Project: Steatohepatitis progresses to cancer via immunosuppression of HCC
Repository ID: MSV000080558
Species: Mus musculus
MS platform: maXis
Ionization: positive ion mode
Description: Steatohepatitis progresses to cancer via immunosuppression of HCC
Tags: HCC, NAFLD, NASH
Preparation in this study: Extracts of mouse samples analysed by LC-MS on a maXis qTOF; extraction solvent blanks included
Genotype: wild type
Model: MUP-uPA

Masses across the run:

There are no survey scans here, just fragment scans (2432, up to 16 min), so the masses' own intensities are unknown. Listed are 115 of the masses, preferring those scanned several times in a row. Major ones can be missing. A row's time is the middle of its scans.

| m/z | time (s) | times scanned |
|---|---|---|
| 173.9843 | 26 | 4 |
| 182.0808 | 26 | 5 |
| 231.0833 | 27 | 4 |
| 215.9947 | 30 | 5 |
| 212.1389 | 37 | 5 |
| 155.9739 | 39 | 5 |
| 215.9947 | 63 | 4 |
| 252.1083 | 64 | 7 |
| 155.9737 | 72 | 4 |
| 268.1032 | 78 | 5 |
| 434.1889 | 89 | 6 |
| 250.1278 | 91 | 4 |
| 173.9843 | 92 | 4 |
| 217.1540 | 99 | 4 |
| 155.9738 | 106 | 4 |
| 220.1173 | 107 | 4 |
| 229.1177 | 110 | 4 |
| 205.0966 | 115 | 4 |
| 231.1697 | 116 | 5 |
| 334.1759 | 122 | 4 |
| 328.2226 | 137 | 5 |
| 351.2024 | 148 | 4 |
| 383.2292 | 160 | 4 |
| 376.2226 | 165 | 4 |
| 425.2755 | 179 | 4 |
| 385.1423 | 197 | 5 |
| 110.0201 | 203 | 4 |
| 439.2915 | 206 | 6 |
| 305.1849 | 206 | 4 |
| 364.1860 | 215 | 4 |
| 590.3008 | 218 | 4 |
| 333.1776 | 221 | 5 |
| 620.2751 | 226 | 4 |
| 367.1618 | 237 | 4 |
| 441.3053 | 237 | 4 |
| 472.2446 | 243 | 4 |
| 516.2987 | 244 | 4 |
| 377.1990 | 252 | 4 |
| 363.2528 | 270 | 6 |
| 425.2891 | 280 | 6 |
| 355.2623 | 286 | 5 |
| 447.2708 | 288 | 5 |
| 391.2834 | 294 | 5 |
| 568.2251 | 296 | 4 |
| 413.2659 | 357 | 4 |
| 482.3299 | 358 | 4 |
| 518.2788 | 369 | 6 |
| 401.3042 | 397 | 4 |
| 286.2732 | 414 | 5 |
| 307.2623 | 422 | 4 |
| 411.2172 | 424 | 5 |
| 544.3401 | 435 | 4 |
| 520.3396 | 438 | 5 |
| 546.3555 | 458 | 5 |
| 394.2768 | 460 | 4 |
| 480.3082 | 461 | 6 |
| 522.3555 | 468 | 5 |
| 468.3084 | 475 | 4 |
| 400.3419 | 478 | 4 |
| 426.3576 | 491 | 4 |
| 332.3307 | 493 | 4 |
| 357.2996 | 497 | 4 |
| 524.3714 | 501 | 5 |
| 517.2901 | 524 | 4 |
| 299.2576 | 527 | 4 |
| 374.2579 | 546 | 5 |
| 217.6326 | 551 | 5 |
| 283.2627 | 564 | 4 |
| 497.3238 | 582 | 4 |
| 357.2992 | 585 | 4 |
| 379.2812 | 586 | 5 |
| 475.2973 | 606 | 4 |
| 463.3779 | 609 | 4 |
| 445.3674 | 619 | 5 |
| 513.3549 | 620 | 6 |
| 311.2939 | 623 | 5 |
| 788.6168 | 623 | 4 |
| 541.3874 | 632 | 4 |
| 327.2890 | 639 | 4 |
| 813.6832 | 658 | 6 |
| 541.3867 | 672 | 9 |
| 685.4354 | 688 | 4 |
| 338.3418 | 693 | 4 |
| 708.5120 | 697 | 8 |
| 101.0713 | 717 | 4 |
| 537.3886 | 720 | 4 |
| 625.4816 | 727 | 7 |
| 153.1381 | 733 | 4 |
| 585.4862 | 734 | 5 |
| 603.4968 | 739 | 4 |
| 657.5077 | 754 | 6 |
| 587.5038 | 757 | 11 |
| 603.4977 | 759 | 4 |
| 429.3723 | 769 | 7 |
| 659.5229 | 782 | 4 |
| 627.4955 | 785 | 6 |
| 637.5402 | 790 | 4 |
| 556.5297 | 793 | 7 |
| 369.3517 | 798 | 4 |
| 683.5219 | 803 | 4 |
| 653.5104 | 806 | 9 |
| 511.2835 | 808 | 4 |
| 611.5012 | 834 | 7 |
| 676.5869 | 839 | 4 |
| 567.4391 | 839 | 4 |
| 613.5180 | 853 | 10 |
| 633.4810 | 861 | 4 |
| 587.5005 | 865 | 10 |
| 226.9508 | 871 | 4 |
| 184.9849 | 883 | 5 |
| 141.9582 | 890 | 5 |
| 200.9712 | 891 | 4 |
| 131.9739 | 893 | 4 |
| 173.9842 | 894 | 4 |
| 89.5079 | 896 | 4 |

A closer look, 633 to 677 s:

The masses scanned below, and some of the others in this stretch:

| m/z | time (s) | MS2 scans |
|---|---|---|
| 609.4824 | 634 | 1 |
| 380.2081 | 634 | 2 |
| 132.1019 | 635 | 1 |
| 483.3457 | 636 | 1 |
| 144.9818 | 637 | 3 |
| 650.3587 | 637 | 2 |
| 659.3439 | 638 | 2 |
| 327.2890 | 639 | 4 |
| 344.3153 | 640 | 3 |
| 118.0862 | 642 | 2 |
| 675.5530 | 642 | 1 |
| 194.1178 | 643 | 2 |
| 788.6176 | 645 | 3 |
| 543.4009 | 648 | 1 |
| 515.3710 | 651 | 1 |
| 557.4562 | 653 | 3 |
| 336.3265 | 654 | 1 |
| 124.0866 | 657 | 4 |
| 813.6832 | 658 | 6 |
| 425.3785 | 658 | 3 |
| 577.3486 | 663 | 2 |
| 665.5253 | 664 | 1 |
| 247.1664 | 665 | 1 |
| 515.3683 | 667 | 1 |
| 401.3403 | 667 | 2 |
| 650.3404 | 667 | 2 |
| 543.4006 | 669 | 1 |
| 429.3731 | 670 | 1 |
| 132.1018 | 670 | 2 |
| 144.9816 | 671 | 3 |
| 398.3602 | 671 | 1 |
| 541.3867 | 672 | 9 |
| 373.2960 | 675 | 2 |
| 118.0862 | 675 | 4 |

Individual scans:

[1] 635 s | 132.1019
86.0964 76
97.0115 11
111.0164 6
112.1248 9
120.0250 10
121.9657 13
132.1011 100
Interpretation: Losses from the precursor: CH2O2 to 86.0964. Ion C6H14NO2+, likely [M+H]+ of C6H13NO2; structure open. Confidence 0.92. Likely class: Carboxylic acids and derivatives. A better scan would help confirm this.
Structure candidates for C6H13NO2 [M+H]+, most likely first: 42% Leucine, CC(C)CC(N)C(=O)O; 8% Isoleucine, CCC(C)C(N)C(=O)O; 50% none of these

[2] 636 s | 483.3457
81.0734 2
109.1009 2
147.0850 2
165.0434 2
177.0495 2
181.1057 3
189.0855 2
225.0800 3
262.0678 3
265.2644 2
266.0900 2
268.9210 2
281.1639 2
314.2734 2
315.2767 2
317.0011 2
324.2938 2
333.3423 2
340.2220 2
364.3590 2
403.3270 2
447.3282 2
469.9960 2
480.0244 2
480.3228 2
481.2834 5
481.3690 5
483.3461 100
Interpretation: Assigned product ions: 447.3282 C31H43O2+, 109.1009 C8H13+. Tentative composition C31H47O4+.

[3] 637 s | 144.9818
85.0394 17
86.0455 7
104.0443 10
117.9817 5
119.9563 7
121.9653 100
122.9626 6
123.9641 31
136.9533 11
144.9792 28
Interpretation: Likely inorganic or metal-containing ion. Confidence 0.80.

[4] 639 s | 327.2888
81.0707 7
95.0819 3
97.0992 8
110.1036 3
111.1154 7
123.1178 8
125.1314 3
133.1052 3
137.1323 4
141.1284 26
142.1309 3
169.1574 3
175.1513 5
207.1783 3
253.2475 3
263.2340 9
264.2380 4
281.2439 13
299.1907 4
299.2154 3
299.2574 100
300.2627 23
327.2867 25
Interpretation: Losses from the precursor: C2H4 to 299.2574. Tentative composition C20H39O3+. A better scan would help confirm this. Confidence 0.86.

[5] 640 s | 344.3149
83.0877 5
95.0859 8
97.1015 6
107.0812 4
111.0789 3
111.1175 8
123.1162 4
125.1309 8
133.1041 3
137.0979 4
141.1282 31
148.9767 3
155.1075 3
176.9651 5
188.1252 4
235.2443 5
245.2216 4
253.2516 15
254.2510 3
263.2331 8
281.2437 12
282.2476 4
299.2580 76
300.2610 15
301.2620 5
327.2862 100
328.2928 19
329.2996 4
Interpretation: Losses from the precursor: C2H7N to 299.2580, C3H9NO2 to 253.2516. The ion is C20H42NO3+. A better scan would help confirm this.

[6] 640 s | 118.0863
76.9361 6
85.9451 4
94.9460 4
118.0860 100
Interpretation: The ion is C5H12NO2+. A better scan would help confirm this.

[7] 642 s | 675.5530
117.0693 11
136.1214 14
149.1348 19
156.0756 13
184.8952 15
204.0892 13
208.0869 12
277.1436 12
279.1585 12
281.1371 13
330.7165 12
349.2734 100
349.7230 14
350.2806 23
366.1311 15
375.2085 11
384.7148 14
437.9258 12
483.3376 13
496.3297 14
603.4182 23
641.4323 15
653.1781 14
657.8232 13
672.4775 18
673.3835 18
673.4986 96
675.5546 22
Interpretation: The ion is C40H76NaO6+. This ion alone may not settle the call. Some main peaks are unassigned, so the spectrum may be mixed.

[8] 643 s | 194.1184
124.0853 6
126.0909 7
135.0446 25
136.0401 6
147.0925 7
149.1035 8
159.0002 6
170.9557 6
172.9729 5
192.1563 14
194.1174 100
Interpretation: Losses from the precursor: C3H9N to 135.0446. Tentative composition C11H16NO2+. A better scan would help confirm this.

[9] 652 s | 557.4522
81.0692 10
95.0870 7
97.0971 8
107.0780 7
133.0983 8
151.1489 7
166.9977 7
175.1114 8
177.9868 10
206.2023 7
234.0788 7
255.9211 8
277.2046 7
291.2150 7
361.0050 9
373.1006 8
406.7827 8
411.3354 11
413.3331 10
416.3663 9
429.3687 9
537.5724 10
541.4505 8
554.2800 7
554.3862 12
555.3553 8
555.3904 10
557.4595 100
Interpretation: Tentative composition C36H61O4+. A better scan would help confirm this.

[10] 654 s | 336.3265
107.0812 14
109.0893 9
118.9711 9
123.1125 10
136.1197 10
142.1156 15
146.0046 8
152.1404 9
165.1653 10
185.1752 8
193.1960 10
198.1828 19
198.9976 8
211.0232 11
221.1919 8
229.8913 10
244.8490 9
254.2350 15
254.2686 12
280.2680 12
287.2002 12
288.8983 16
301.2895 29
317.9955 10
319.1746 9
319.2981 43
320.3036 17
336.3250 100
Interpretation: Losses from the precursor: H2O + NH3 to 301.2895. Tentative composition C22H42NO+.

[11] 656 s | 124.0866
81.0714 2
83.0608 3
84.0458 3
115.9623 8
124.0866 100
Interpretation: Tentative composition C6H10N3+.

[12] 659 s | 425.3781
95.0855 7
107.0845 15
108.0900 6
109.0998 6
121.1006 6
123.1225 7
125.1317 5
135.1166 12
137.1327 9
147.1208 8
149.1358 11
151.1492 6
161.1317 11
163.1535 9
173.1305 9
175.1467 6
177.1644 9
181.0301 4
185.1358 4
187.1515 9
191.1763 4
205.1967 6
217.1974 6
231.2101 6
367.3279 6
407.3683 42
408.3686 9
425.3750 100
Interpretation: Losses from the precursor: H2O to 407.3683. By mass alone: 161.1317 C12H17+, 137.1327 C10H17+, 135.1166 C10H15+, 121.1006 C9H13+, 95.0855 C7H11+. No confident formula. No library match.

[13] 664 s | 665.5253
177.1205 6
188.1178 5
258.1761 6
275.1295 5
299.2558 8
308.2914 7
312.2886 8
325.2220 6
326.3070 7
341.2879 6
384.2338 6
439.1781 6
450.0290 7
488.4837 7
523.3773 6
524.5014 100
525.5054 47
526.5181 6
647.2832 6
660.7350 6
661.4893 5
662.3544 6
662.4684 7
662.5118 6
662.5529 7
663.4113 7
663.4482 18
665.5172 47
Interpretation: Tentative composition C35H74N2O7P+. A better scan would help confirm this. Confidence 0.68.

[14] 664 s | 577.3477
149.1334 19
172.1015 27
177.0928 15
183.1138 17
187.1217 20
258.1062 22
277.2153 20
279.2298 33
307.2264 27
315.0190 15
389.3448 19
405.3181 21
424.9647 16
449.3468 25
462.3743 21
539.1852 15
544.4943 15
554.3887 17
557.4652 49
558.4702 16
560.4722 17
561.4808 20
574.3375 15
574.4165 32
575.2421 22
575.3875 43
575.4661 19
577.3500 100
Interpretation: Tentative composition C34H50NaO6+. This ion alone may not settle the call.

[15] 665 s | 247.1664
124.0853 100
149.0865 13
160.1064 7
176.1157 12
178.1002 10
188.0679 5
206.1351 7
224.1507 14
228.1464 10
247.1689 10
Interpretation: Tentative composition C12H19N6+. This ion alone may not settle the call. Some main peaks are unassigned, so the spectrum may be mixed.

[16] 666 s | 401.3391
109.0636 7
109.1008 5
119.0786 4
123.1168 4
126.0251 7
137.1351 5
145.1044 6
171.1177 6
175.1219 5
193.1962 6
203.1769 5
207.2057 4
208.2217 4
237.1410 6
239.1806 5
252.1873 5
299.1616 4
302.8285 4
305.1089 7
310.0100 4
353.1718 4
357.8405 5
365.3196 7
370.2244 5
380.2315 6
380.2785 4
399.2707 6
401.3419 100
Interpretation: Losses from the precursor: 2 H2O to 365.3196. Tentative composition C27H45O2+. A better scan would help confirm this.

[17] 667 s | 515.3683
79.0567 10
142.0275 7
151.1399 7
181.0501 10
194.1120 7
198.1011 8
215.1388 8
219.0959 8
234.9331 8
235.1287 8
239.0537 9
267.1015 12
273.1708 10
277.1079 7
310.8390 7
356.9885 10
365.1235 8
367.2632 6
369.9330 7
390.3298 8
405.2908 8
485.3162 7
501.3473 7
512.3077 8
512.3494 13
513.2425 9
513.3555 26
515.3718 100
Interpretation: Tentative composition C30H52NaO5+. A better scan would help confirm this.

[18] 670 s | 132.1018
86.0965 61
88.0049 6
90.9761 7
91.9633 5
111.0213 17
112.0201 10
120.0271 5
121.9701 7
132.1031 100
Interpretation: Losses from the precursor: CH2O2 to 86.0965. [M+H]+ of C6H13NO2; a weak lead is Leucine, CC(C)CC(N)C(=O)O or something close to it. Confidence 0.58. Likely class: Carboxylic acids and derivatives. A better scan would help confirm this.

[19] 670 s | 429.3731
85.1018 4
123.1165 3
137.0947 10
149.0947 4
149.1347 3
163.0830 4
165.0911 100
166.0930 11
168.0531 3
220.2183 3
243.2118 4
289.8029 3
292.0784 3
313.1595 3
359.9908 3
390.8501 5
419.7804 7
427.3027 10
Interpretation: Fragment formulas: 165.0911 C10H13O2+, 85.1018 C6H13+. Tentative composition C29H49O2+. Confidence 0.73.

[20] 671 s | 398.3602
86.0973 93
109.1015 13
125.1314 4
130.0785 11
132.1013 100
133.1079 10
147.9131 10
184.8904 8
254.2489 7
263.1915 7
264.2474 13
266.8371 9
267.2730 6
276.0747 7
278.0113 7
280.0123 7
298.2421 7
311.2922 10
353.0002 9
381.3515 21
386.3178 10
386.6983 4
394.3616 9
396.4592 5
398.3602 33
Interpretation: Assigned ions: 254.2489 C16H32NO+, 132.1013 C6H14NO2+, 109.1015 C8H13+, 86.0973 C5H12N+. [M+H]+ of C24H47NO3; a weak lead is 4-methyl-2-(octadecanoylamino)pentanoic acid, CCCCCCCCCCCCCCCCCC(=O)NC(CC(C)C)C(=O)O or something close to it. Confidence 0.51.
Structure candidates for C24H47NO3 [M+H]+, most likely first: 36% 4-methyl-2-(octadecanoylamino)pentanoic acid, CCCCCCCCCCCCCCCCCC(=O)NC(CC(C)C)C(=O)O; 4% 2-(octadecanoylamino)hexanoic acid, CCCCCCCCCCCCCCCCCC(=O)NC(CCCC)C(=O)O; 60% none of these

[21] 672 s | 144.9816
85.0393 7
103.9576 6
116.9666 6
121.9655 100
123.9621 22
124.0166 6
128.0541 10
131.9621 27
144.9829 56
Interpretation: Likely inorganic or metal-containing ion. Confidence 0.80.

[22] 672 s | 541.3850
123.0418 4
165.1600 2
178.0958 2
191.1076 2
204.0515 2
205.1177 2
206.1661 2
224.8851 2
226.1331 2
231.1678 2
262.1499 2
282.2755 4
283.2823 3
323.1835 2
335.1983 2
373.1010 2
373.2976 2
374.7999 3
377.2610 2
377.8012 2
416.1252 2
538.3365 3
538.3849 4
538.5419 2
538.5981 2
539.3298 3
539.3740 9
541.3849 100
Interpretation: Tentative composition C32H54NaO5+. This ion alone may not settle the call.

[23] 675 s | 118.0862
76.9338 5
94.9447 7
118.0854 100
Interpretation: Tentative composition C5H12NO2+.

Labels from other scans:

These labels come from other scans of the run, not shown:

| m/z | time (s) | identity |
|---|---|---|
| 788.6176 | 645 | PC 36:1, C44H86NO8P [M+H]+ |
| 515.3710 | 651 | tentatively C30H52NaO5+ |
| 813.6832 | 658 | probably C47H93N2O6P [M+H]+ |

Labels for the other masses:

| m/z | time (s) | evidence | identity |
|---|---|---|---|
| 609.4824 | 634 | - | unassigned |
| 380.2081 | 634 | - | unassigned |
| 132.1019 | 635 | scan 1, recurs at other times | probably C6H13NO2 [M+H]+ (perhaps background, or a peak's tail) |
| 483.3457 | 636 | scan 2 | tentatively C31H47O4+ |
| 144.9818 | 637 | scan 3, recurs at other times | probably an inorganic or metal-containing ion (perhaps background, or a peak's tail) |
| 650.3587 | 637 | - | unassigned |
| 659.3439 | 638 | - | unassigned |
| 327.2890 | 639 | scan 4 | tentatively C20H39O3+ |
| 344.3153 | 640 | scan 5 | probably C20H42NO3+ |
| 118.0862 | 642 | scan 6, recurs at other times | probably C5H12NO2+ (perhaps background, or a peak's tail) |
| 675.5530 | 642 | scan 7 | probably C40H76NaO6+ (the spectrum may be mixed) |
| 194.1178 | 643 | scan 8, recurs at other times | tentatively C11H16NO2+ (perhaps background, or a peak's tail) |
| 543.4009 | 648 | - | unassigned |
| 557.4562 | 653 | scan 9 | tentatively C36H61O4+ |
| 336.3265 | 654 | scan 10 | tentatively C22H42NO+ |
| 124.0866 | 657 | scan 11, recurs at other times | tentatively C6H10N3+ (perhaps background, or a peak's tail) |
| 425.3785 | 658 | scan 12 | unassigned |
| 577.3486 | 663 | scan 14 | tentatively C34H50NaO6+ |
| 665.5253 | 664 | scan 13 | tentatively C35H74N2O7P+ |
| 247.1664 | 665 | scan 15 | tentatively C12H19N6+ (the spectrum may be mixed) |
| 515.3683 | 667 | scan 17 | tentatively C30H52NaO5+ |
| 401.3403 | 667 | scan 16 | tentatively C27H45O2+ |
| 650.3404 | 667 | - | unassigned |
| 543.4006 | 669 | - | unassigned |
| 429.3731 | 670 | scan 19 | tentatively C29H49O2+ |
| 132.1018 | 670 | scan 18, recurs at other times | tentatively Leucine or an isomer, C6H13NO2 [M+H]+ (perhaps background, or a peak's tail) |
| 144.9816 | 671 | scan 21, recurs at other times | probably an inorganic or metal-containing ion (perhaps background, or a peak's tail) |
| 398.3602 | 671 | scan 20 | tentatively 4-methyl-2-(octadecanoylamino)pentanoic acid or an isomer, C24H47NO3 [M+H]+ |
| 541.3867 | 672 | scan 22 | tentatively C32H54NaO5+ |
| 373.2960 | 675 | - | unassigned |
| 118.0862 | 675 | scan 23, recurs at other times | tentatively C5H12NO2+ (perhaps background, or a peak's tail) |